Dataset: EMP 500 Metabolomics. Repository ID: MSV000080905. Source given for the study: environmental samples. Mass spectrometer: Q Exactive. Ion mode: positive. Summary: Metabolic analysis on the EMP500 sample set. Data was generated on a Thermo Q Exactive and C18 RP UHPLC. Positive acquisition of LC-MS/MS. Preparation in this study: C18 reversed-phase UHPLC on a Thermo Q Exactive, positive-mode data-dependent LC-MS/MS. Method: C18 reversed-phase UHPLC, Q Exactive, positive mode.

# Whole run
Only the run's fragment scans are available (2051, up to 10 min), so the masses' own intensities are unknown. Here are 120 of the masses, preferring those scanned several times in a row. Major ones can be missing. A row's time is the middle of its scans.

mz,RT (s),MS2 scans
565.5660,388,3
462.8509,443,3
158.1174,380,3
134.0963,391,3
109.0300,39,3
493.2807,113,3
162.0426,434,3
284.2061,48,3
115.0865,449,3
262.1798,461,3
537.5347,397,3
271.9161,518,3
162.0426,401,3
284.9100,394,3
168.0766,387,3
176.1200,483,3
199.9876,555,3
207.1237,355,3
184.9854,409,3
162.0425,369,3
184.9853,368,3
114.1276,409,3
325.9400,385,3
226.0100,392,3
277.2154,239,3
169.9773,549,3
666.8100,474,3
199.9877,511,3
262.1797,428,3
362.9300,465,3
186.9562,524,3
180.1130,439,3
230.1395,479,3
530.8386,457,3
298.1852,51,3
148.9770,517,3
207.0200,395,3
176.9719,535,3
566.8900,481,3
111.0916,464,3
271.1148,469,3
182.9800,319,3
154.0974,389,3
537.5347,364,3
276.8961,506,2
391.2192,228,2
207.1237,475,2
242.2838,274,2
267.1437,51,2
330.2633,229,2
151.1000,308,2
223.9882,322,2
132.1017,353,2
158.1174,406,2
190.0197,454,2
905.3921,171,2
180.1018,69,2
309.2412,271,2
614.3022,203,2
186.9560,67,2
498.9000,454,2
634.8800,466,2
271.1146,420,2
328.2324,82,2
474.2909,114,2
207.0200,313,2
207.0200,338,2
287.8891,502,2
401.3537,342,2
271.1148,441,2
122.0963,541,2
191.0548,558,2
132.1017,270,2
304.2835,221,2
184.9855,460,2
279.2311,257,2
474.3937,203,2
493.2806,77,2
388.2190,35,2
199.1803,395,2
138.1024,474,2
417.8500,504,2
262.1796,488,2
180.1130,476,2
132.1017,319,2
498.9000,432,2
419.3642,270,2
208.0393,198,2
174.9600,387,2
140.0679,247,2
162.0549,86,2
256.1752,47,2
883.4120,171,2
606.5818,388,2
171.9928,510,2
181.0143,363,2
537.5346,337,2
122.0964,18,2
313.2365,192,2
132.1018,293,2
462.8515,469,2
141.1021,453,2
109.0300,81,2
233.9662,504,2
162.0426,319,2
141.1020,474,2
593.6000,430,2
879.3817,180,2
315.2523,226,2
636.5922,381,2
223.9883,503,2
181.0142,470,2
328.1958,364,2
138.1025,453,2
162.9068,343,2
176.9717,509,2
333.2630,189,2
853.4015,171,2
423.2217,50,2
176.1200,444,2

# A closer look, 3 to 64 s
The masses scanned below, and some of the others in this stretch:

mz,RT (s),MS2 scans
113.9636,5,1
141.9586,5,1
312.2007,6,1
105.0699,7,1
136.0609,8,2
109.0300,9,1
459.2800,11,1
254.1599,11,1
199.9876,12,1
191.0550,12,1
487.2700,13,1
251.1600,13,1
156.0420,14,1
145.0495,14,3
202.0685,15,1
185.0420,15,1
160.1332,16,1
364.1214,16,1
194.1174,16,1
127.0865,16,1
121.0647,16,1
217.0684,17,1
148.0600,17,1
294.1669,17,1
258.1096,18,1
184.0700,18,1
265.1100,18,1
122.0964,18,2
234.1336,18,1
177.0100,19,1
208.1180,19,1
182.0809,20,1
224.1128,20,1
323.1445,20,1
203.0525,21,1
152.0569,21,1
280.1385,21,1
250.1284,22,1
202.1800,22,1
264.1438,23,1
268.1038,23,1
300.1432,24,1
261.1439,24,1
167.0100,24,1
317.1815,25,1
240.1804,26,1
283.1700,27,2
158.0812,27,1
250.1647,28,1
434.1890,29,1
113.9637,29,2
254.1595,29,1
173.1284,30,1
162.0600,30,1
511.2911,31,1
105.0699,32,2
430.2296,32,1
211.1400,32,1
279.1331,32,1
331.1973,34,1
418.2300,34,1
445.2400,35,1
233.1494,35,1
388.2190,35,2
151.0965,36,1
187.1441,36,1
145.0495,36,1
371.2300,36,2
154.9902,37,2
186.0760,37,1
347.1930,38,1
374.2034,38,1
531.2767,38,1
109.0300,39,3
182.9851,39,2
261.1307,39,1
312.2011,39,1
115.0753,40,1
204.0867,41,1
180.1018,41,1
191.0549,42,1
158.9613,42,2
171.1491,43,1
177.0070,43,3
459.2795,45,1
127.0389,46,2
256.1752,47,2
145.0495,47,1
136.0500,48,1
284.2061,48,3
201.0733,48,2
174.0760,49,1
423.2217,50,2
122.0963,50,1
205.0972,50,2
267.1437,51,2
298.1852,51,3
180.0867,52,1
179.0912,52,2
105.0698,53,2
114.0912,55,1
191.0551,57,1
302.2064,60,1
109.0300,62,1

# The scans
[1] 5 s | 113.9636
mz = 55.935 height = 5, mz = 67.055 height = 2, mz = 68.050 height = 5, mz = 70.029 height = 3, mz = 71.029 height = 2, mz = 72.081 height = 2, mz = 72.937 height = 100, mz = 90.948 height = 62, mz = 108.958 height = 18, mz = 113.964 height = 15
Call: Probably not a sample metabolite as such: iron adduct ion, FeC2H4NO+.

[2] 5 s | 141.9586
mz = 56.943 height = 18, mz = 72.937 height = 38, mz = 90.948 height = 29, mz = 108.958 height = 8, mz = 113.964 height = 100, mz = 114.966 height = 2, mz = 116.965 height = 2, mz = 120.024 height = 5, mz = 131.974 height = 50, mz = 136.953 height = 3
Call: Reads as inorganic or metal-containing ion.

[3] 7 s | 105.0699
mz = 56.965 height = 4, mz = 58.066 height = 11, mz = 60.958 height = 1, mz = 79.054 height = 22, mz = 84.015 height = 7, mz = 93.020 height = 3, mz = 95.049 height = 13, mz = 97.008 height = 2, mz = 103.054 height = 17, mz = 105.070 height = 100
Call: Composition C8H9+; not identified further. May be an in-source fragment.

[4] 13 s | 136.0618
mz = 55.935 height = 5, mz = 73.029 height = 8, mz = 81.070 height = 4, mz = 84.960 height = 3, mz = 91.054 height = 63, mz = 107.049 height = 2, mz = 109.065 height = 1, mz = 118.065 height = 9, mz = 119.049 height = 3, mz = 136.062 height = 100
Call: Tentative composition C5H6N5+.

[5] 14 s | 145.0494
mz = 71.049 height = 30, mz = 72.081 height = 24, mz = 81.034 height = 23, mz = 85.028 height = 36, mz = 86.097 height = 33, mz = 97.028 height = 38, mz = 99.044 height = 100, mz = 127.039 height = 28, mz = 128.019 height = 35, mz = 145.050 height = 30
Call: Precursor loses H2O to 127.039, CH2O2 to 99.044, C2H4O2 to 85.028, C2H2O3 to 71.049. Low-mass fragments fit 99.044 C5H7O2+, 97.028 C5H5O2+, 85.028 C4H5O2+, 81.034 C5H5O+, 71.049 C4H7O+. Formula: undetermined. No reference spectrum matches.

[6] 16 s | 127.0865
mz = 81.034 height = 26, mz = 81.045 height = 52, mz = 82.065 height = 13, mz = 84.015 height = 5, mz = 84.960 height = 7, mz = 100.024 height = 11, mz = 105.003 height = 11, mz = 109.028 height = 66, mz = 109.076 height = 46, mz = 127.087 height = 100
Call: C6H11N2O+; most likely C6H10N2O as [M+H]+. No structure assigned.
Fragment ions: 81.034 C5H5O+ loss of CH6N2 | 81.045 C4H5N2+ loss of C2H6O | 82.065 C5H8N+ loss of CH3NO | 109.076 C6H9N2+ loss of H2O | 127.087 precursor

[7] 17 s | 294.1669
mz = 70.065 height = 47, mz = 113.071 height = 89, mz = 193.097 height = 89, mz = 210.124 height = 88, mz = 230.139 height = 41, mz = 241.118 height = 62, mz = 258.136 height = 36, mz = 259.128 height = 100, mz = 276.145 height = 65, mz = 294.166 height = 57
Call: Low-mass fragments fit 113.071 C5H9N2O+, 70.065 C4H8N+. Ranked ion formulas (unconfirmed): C11H24N3O6+, score 0.41. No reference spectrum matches.

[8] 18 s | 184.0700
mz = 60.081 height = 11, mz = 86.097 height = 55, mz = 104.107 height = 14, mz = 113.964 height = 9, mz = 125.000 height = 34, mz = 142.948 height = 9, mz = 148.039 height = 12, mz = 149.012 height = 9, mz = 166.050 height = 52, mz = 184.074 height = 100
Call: Low-mass fragments fit 60.081 C3H10N+. Formula: undetermined. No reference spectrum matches.

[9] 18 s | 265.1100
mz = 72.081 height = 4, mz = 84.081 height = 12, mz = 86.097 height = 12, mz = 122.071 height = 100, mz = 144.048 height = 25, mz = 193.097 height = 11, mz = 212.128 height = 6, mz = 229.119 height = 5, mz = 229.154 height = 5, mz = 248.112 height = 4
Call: Composition C12H17N4OS+; not identified further. This scan alone may not settle the call.
Fragment ions: 72.081 C4H10N+ loss of C8H7N3OS | 84.081 C5H10N+ loss of C7H7N3OS | 86.097 C5H12N+ loss of C7H5N3OS | 122.071 C6H8N3+ loss of C6H9NOS | 144.048 C6H10NOS+ loss of C6H7N3

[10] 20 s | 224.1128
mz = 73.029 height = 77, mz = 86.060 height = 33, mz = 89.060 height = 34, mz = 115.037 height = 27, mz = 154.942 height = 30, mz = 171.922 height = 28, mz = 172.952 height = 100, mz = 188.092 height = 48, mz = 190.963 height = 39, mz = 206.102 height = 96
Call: Tentative composition C8H18NO6+.
Fragment ions: 73.029 C3H5O2+ loss of C5H13NO4 | 86.060 C4H8NO+ loss of C4H10O5 | 89.060 C4H9O2+ loss of C4H9NO4 | 188.092 C8H14NO4+ loss of 2 H2O | 206.102 C8H16NO5+ loss of H2O

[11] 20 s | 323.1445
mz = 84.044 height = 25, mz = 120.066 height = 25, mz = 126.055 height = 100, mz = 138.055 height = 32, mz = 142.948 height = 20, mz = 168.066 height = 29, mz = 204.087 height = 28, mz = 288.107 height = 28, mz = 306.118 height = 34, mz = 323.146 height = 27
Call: C12H23N2O8+; most likely C12H22N2O8 as [M+H]+. No structure assigned.
Fragment ions: 84.044 C4H6NO+ | 120.066 C4H10NO3+ | 126.055 C6H8NO2+ loss of C6H15NO6 | 138.055 C7H8NO2+ | 168.066 C8H10NO3+ | 204.087 C8H14NO5+ loss of C4H9NO3 | 288.107 C12H18NO7+ loss of H2O + NH3 | 306.118 C12H20NO8+ loss of NH3 | 323.146 precursor
Possible structures for C12H22N2O8 [M+H]+ (probability): 3-O-(N-acetyl-glucosaminyl)-threonine, CC(=O)NC1C(OC(C)C(N)C(=O)O)OC(CO)C(O)C1O (9%) | CC(NC(=O)C(C)OC1C(N)C(O)OC(CO)C1O)C(=O)O (4%) | NC1C(OC2C3COC(O3)C(N)C2O)OC(CO)C(O)C1O (3%) | something else (84%)

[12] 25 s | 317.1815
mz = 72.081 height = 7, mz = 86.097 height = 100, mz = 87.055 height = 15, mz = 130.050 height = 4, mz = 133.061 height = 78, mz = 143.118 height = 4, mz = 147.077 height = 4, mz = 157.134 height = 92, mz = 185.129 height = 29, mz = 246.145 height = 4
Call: Tentatively Ile-Ala-Asn, CCC(C)C(N)C(=O)NC(C)C(=O)NC(CC(N)=O)C(=O)O or a related isomer (C13H24N4O5, [M+H]+).
Fragment ions: 72.081 C4H10N+ | 86.097 C5H12N+ | 87.055 C3H7N2O+ | 133.061 C4H9N2O3+ loss of C9H16N2O2 | 143.118 C7H15N2O+ loss of C6H10N2O4 | 157.134 C8H17N2O+ loss of C5H8N2O4 | 185.129 C9H17N2O2+ loss of C4H8N2O3 | 246.145 C10H20N3O4+ loss of C3H5NO
Possible structures for C13H24N4O5 [M+H]+ (probability): Ile-Ala-Asn, CCC(C)C(N)C(=O)NC(C)C(=O)NC(CC(N)=O)C(=O)O (41%) | something else (59%)

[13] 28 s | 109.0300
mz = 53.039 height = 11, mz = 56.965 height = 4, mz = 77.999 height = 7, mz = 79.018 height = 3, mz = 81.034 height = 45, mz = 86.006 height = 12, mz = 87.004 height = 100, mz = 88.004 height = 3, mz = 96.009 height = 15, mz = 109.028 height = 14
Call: C6H5O2+; most likely C6H4O2 as [M+H]+. No structure assigned. Much of the strong signal is not assigned to this ion.

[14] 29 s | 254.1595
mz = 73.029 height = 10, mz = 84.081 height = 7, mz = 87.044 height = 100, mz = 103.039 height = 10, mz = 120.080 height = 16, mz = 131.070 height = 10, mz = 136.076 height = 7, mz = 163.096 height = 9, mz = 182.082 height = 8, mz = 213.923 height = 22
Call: C10H24NO6+; most likely C10H20O6 as [M+NH4]+. No structure assigned. This scan alone may not settle the call.
Fragment ions: 73.029 C3H5O2+ | 87.044 C4H7O2+ | 103.039 C4H7O3+ | 131.070 C6H11O3+ | 163.096 C7H15O4+ loss of C3H9NO2
Possible structures for C10H20O6 [M+NH4]+ (probability): 1,4,7,10,13-pentaoxacyclopentadecan-2-ol, OC1COCCOCCOCCOCCO1 (5%) | methyl 3-[2-[2-(2-hydroxyethoxy)ethoxy]ethoxy]propanoate, COC(=O)CCOCCOCCOCCO (3%) | 2-[2-[2-(2-hydroxyethoxy)ethoxy]ethoxy]ethyl acetate, CC(=O)OCCOCCOCCOCCO (in silico) (3%) | something else (89%)

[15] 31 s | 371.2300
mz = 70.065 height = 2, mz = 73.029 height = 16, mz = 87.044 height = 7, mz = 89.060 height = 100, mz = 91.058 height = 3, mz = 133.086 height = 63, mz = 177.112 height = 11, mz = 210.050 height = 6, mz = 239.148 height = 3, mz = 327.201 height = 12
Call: Low-mass fragments fit 133.086 C6H13O3+, 89.060 C4H9O2+, 87.044 C4H7O2+, 73.029 C3H5O2+. Formula: undetermined. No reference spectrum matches.

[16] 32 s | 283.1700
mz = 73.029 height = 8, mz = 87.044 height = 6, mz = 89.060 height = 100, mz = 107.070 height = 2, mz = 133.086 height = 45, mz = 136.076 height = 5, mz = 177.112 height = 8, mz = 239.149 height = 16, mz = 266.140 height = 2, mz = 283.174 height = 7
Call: Low-mass fragments fit 133.086 C6H13O3+, 89.060 C4H9O2+, 87.044 C4H7O2+, 73.029 C3H5O2+. Formula: undetermined. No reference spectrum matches.

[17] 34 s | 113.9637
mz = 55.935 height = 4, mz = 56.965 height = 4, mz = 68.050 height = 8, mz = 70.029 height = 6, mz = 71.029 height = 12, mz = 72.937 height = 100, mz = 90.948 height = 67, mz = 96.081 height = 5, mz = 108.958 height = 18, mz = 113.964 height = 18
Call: Probably not a sample metabolite as such: iron adduct ion, FeC2H4NO+.

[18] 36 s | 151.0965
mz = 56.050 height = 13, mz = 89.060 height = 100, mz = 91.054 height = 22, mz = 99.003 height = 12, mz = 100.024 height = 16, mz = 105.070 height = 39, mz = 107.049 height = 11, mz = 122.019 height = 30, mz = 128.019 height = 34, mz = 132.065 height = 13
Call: C6H15O4+; most likely C6H14O4 as [M+H]+. No structure assigned. Much of the strong signal is not assigned to this ion.

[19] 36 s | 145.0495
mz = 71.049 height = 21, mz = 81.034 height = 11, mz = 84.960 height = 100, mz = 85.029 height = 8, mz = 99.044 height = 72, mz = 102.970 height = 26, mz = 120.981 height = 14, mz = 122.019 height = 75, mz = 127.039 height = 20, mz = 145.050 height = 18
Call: Tentative composition C6H9O4+. Much of the strong signal is not assigned to this ion.

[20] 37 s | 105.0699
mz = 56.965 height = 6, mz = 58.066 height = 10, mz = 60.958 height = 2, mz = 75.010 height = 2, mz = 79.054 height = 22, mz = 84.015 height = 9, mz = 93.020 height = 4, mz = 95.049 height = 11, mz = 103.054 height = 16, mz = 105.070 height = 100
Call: Composition C8H9+; not identified further. May be an in-source fragment.

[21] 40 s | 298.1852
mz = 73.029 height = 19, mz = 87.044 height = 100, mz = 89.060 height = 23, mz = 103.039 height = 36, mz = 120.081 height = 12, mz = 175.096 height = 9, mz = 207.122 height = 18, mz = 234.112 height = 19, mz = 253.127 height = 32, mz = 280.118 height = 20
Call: C12H28NO7+; most likely C12H24O7 as [M+NH4]+. No structure assigned.
Fragment ions: 73.029 C3H5O2+ | 87.044 C4H7O2+ | 89.060 C4H9O2+ | 103.039 C4H7O3+ | 207.122 C9H19O5+ loss of C3H9NO2 | 253.127 C10H21O7+ loss of C2H7N
Possible structures for C12H24O7 [M+NH4]+ (probability): CCOC(=O)COCCOCCOCCOCCO (19%) | O=CCOCCOCCOCCOCCOCCO (4%) | something else (77%)

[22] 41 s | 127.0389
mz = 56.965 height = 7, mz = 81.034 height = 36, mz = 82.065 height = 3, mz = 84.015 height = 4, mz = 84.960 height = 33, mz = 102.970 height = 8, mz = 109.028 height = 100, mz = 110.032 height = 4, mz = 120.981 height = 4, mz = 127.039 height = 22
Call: Composition C6H7O3+; not identified further.
Fragment ions: 81.034 C5H5O+ loss of CH2O2 | 109.028 C6H5O2+ loss of H2O | 127.039 precursor

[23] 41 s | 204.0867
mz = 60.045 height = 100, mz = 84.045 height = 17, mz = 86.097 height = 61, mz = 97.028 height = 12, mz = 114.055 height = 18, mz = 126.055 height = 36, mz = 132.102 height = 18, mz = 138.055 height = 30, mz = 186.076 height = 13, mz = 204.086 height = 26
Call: Composition C8H14NO5+; not identified further.
Fragment ions: 60.045 C2H6NO+ loss of C6H8O4 | 84.045 C4H6NO+ loss of C4H8O4 | 86.097 C5H12N+ loss of C3H2O5 | 97.028 C5H5O2+ loss of C3H9NO3 | 114.055 C5H8NO2+ loss of C3H6O3 | 126.055 C6H8NO2+ loss of C2H6O3 | 132.102 C6H14NO2+ loss of C2O3 | 138.055 C7H8NO2+ | 186.076 C8H12NO4+ loss of H2O | 204.086 precursor

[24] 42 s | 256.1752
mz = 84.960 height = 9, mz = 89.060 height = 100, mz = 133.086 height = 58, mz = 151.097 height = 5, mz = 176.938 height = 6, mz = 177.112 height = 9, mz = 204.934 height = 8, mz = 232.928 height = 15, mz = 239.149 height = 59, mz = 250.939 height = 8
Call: Likely pentaethylene glycol, OCCOCCOCCOCCOCCO (C10H22O6, [M+NH4]+). Class: Organooxygen compounds.
Fragment ions: 89.060 C4H9O2+ (piece *CCOCCO) | 133.086 C6H13O3+ (piece *CCOCCOCCO) | 151.097 C6H15O4+ (piece *OCCOCCOCCO) | 177.112 C8H17O4+ (piece *CCOCCOCCOCCO) | 239.149 C10H23O6+ loss of NH3
Possible structures for C10H22O6 [M+NH4]+ (probability): pentaethylene glycol, OCCOCCOCCOCCOCCO (89%) | something else (11%)

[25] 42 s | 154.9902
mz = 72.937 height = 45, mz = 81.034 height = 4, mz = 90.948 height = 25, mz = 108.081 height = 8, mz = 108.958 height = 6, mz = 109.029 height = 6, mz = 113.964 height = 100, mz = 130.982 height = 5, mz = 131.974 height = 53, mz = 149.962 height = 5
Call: Reads as inorganic or metal-containing ion.

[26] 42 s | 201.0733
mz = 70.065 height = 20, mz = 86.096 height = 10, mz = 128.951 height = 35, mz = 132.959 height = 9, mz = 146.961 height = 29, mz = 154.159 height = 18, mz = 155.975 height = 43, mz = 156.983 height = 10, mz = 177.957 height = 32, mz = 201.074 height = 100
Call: Reads as inorganic or metal-containing ion.

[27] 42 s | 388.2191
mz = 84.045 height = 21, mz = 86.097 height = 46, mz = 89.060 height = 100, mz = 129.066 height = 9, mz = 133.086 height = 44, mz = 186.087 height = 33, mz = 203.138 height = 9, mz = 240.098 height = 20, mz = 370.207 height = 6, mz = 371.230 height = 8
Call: C16H30N5O6+; most likely C16H29N5O6 as [M+H]+. No structure assigned. This scan alone may not settle the call.
Fragment ions: 84.045 C4H6NO+ | 86.097 C5H12N+ | 89.060 C4H9O2+ | 129.066 C5H9N2O2+ | 133.086 C6H13O3+ | 186.087 C7H12N3O3+ | 203.138 C9H19N2O3+ loss of C7H11N3O3 | 240.098 C10H14N3O4+ loss of C6H16N2O2 | 370.207 C16H28N5O5+ loss of H2O

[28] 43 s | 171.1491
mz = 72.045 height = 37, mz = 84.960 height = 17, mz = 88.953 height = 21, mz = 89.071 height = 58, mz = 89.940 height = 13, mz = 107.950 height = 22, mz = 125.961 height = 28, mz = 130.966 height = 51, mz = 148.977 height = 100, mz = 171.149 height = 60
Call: Tentative composition C9H19N2O+. Much of the strong signal is not assigned to this ion.

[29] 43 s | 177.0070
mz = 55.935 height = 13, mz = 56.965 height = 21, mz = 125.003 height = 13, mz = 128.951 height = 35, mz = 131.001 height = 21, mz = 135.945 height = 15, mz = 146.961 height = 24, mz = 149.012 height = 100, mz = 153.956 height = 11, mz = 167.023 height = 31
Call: Reads as metal adduct ion.

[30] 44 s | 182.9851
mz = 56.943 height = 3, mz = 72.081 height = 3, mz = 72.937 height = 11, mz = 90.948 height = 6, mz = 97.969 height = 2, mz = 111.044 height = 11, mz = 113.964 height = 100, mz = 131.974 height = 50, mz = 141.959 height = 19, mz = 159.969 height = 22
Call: Reads as inorganic or metal-containing ion.

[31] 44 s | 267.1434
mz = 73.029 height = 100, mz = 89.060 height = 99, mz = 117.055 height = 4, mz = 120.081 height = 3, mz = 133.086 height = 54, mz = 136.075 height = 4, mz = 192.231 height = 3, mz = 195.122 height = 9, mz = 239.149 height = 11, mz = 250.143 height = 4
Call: C11H23O7+; most likely C11H22O7 as [M+H]+. No structure assigned. Class: Carboxylic acids and derivatives.
Fragment ions: 73.029 C3H5O2+ loss of C8H18O5 | 89.060 C4H9O2+ loss of C7H14O5 | 133.086 C6H13O3+ loss of C5H10O4 | 195.122 C8H19O5+ loss of C3H4O2 | 239.149 C10H23O6+ loss of CO
Possible structures for C11H22O7 [M+H]+ (probability): O=COCCOCCOCCOCCOCCO (in silico) (22%) | something else (78%)

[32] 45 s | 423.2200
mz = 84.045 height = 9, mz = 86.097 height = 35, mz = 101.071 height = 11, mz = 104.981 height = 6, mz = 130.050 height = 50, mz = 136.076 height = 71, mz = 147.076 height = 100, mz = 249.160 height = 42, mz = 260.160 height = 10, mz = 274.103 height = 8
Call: Tentatively Tyr-Leu-Gln, CC(C)CC(NC(=O)C(N)Cc1ccc(O)cc1)C(=O)NC(CCC(N)=O)C(=O)O or a related isomer (C20H30N4O6, [M+H]+).
Fragment ions: 84.045 C4H6NO+ | 86.097 C5H12N+ | 101.071 C4H9N2O+ | 130.050 C5H8NO3+ | 136.076 C8H10NO+ | 147.076 C5H11N2O3+ | 249.160 C14H21N2O2+ loss of C6H10N2O4 | 260.160 C11H22N3O4+ loss of C9H9NO2 | 274.103 C10H16N3O6+ loss of C10H15N
Possible structures for C20H30N4O6 [M+H]+ (probability): Tyr-Leu-Gln, CC(C)CC(NC(=O)C(N)Cc1ccc(O)cc1)C(=O)NC(CCC(N)=O)C(=O)O (18%) | something else (82%)

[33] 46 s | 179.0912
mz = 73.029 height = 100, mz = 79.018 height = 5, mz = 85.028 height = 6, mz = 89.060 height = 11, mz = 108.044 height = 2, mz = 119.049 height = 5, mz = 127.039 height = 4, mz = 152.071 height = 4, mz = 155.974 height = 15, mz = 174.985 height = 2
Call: C7H15O5+; most likely C7H14O5 as [M+H]+. No structure assigned. This scan alone may not settle the call.
Fragment ions: 73.029 C3H5O2+ loss of C4H10O3 | 79.018 C5H3O+ | 85.028 C4H5O2+ | 89.060 C4H9O2+ loss of C3H6O3 | 127.039 C6H7O3+
Possible structures for C7H14O5 [M+H]+ (probability): 2-ethoxyoxane-3,4,5-triol, CCOC1OCC(O)C(O)C1O (16%) | 5,6-dimethoxyoxane-3,4-diol, COC1OCC(O)C(O)C1OC (4%) | something else (80%)

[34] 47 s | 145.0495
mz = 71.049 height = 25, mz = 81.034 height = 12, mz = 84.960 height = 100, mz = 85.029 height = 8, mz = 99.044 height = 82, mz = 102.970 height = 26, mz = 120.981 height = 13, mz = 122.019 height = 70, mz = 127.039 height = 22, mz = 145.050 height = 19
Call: Tentative composition C6H9O4+. Much of the strong signal is not assigned to this ion.

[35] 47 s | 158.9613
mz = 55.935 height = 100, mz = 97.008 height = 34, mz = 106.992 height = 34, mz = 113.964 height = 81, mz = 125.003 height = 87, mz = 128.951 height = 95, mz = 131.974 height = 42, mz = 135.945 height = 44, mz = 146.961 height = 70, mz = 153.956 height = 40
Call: Reads as salt cluster ion.

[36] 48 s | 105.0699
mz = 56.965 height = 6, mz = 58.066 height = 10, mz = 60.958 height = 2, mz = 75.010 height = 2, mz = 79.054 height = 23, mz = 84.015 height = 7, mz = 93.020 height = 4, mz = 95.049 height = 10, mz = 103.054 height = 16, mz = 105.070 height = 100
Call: Composition C8H9+; not identified further. May be an in-source fragment.

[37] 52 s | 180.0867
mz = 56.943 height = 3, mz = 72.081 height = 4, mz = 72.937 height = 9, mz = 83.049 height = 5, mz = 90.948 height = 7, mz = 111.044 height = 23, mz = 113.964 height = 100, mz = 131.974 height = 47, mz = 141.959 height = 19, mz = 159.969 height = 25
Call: Reads as inorganic or metal-containing ion.

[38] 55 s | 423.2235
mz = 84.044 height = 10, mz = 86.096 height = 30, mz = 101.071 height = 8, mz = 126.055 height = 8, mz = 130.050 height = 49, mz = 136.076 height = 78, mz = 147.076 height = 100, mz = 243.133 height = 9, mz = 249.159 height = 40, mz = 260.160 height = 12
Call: Tentatively Tyr-Leu-Gln, CC(C)CC(NC(=O)C(N)Cc1ccc(O)cc1)C(=O)NC(CCC(N)=O)C(=O)O or a related isomer (C20H30N4O6, [M+H]+).
Fragment ions: 84.044 C4H6NO+ | 86.096 C5H12N+ | 101.071 C4H9N2O+ | 126.055 C6H8NO2+ | 130.050 C5H8NO3+ | 136.076 C8H10NO+ | 147.076 C5H11N2O3+ | 243.133 C11H19N2O4+ loss of C9H12N2O2 | 249.159 C14H21N2O2+ loss of C6H10N2O4 | 260.160 C11H22N3O4+ loss of C9H9NO2
Possible structures for C20H30N4O6 [M+H]+ (probability): Tyr-Leu-Gln, CC(C)CC(NC(=O)C(N)Cc1ccc(O)cc1)C(=O)NC(CCC(N)=O)C(=O)O (18%) | something else (82%)

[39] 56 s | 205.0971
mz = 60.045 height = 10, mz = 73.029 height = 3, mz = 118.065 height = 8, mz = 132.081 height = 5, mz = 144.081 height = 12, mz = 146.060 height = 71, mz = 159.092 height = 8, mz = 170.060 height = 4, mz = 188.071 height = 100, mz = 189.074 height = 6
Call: [M+H]+ of Tryptophan (C11H12N2O2); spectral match. c1ccc2[nH]cc(CC(N)C(=O)O)c2c1 Could also be O=C(O)CNCc1c[nH]c2ccccc12.
Fragment ions: 118.065 C8H8N+ loss of C3H5NO2 | 132.081 C9H10N+ loss of C2H3NO2 | 144.081 C10H10N+ loss of CH3NO2 | 146.060 C9H8NO+ loss of C2H5NO | 159.092 C10H11N2+ loss of CH2O2 | 170.060 C11H8NO+ loss of H2O + NH3 | 188.071 C11H10NO2+ loss of NH3

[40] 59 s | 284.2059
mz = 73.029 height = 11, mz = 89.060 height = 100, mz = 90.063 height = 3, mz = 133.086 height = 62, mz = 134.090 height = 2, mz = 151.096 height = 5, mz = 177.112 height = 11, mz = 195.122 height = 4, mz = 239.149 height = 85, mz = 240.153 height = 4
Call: C12H30NO6+; most likely C12H26O6 as [M+NH4]+. No structure assigned.
Fragment ions: 73.029 C3H5O2+ | 89.060 C4H9O2+ | 133.086 C6H13O3+ | 151.096 C6H15O4+ loss of C6H15NO2 | 239.149 C10H23O6+ loss of C2H7N
Possible structures for C12H26O6 [M+NH4]+ (probability): 3,6,9,12,15-Pentaoxaheptadecan-1-ol, CCOCCOCCOCCOCCOCCO (54%) | something else (46%)

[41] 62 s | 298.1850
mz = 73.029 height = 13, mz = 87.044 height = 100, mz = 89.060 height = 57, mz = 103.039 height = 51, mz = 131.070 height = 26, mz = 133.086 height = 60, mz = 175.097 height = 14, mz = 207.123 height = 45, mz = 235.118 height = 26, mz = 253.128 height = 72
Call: C12H28NO7+; most likely C12H24O7 as [M+NH4]+. No structure assigned.
Fragment ions: 73.029 C3H5O2+ | 87.044 C4H7O2+ | 89.060 C4H9O2+ | 103.039 C4H7O3+ | 131.070 C6H11O3+ | 133.086 C6H13O3+ loss of C6H15NO4 | 207.123 C9H19O5+ loss of C3H9NO2 | 235.118 C10H19O6+ | 253.128 C10H21O7+ loss of C2H7N

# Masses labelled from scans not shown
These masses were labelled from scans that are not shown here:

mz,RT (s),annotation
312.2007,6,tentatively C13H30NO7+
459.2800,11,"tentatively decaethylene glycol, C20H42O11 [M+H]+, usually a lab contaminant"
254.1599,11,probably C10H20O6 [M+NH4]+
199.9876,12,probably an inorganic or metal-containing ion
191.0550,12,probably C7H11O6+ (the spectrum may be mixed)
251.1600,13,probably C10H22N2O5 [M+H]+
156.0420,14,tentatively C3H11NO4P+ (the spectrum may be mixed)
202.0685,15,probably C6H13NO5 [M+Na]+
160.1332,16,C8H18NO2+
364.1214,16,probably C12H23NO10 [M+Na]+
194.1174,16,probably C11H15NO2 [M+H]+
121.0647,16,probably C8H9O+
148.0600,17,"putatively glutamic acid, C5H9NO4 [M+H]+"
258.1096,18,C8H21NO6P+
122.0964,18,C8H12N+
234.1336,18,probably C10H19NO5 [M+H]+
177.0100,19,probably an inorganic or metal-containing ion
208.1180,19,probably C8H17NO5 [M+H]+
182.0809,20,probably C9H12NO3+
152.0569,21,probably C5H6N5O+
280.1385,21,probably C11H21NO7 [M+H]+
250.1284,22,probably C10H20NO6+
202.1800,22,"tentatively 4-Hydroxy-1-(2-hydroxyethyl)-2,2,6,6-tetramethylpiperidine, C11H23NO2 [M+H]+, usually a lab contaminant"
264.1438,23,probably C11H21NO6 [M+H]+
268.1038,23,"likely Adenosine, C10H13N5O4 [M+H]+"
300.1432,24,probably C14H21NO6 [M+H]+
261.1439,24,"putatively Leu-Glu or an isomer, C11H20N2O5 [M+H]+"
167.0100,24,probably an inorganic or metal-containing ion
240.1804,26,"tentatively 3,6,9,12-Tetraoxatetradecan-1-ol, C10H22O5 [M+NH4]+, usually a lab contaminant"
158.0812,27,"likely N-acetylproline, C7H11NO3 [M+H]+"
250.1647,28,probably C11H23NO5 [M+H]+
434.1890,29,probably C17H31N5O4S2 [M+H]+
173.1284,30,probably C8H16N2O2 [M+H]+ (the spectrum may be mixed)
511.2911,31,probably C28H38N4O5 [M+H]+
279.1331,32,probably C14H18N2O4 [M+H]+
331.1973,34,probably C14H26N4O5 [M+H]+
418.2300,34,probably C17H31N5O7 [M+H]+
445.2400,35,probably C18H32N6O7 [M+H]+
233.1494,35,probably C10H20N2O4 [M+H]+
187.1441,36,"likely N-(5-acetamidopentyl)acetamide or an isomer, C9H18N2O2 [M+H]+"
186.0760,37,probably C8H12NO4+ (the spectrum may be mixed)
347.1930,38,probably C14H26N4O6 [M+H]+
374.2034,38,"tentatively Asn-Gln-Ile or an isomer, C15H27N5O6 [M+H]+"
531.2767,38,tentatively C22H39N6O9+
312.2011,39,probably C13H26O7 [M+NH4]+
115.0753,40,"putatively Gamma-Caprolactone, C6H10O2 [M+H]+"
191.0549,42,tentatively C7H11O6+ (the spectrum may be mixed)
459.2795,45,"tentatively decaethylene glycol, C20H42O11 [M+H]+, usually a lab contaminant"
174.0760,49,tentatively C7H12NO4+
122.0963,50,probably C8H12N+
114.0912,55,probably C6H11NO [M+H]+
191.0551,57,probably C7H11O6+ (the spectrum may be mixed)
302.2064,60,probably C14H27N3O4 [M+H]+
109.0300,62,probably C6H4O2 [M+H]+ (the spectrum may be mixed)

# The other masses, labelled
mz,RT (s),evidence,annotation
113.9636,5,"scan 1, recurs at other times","probably an iron adduct ion (perhaps background, or a peak's tail)"
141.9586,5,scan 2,probably an inorganic or metal-containing ion
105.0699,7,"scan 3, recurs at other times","probably C8H9+ (perhaps background, or a peak's tail)"
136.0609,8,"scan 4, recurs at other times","tentatively C5H6N5+ (perhaps background, or a peak's tail)"
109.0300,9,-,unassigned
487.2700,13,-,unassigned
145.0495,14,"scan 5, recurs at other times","unassigned (perhaps background, or a peak's tail)"
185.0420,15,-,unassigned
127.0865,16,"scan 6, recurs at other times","probably C6H10N2O [M+H]+ (perhaps background, or a peak's tail)"
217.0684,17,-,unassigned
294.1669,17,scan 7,unassigned
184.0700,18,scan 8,unassigned
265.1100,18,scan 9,probably C12H17N4OS+
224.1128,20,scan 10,tentatively C8H18NO6+
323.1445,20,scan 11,probably C12H22N2O8 [M+H]+
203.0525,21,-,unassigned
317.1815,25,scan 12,"tentatively Ile-Ala-Asn or an isomer, C13H24N4O5 [M+H]+"
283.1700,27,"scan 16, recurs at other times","unassigned (perhaps background, or a peak's tail)"
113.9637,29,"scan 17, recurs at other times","probably an iron adduct ion (perhaps background, or a peak's tail)"
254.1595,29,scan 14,probably C10H20O6 [M+NH4]+
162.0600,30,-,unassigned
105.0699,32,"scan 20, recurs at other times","probably C8H9+ (perhaps background, or a peak's tail)"
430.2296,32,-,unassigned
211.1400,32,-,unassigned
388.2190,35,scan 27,probably C16H29N5O6 [M+H]+
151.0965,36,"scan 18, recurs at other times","probably C6H14O4 [M+H]+ (the spectrum may be mixed) (perhaps background, or a peak's tail)"
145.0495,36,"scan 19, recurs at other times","tentatively C6H9O4+ (the spectrum may be mixed) (perhaps background, or a peak's tail)"
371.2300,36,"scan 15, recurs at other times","unassigned (perhaps background, or a peak's tail)"
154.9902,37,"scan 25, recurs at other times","probably an inorganic or metal-containing ion (perhaps background, or a peak's tail)"
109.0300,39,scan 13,probably C6H4O2 [M+H]+ (the spectrum may be mixed)
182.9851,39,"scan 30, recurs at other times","probably an inorganic or metal-containing ion (perhaps background, or a peak's tail)"
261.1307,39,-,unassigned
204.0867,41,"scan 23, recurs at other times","C8H14NO5+ (perhaps background, or a peak's tail)"
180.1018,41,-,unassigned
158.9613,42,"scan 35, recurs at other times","probably a salt cluster ion (perhaps background, or a peak's tail)"
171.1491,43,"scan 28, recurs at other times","tentatively C9H19N2O+ (the spectrum may be mixed) (perhaps background, or a peak's tail)"
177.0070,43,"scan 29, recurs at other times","probably a metal adduct ion (perhaps background, or a peak's tail)"
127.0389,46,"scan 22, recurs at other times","C6H7O3+ (perhaps background, or a peak's tail)"
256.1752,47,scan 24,"likely pentaethylene glycol, C10H22O6 [M+NH4]+, usually a lab contaminant"
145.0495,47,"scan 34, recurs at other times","tentatively C6H9O4+ (the spectrum may be mixed) (perhaps background, or a peak's tail)"
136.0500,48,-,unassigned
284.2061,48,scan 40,probably C12H26O6 [M+NH4]+
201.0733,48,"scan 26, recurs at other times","probably an inorganic or metal-containing ion (perhaps background, or a peak's tail)"
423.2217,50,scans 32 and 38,"tentatively Tyr-Leu-Gln or an isomer, C20H30N4O6 [M+H]+"
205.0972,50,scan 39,"putatively Tryptophan or an isomer, C11H12N2O2 [M+H]+"
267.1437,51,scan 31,probably C11H22O7 [M+H]+
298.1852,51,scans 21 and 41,probably C12H24O7 [M+NH4]+
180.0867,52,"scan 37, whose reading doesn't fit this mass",unassigned
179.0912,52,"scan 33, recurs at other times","probably C7H14O5 [M+H]+ (perhaps background, or a peak's tail)"
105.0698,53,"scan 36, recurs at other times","probably C8H9+ (perhaps background, or a peak's tail)"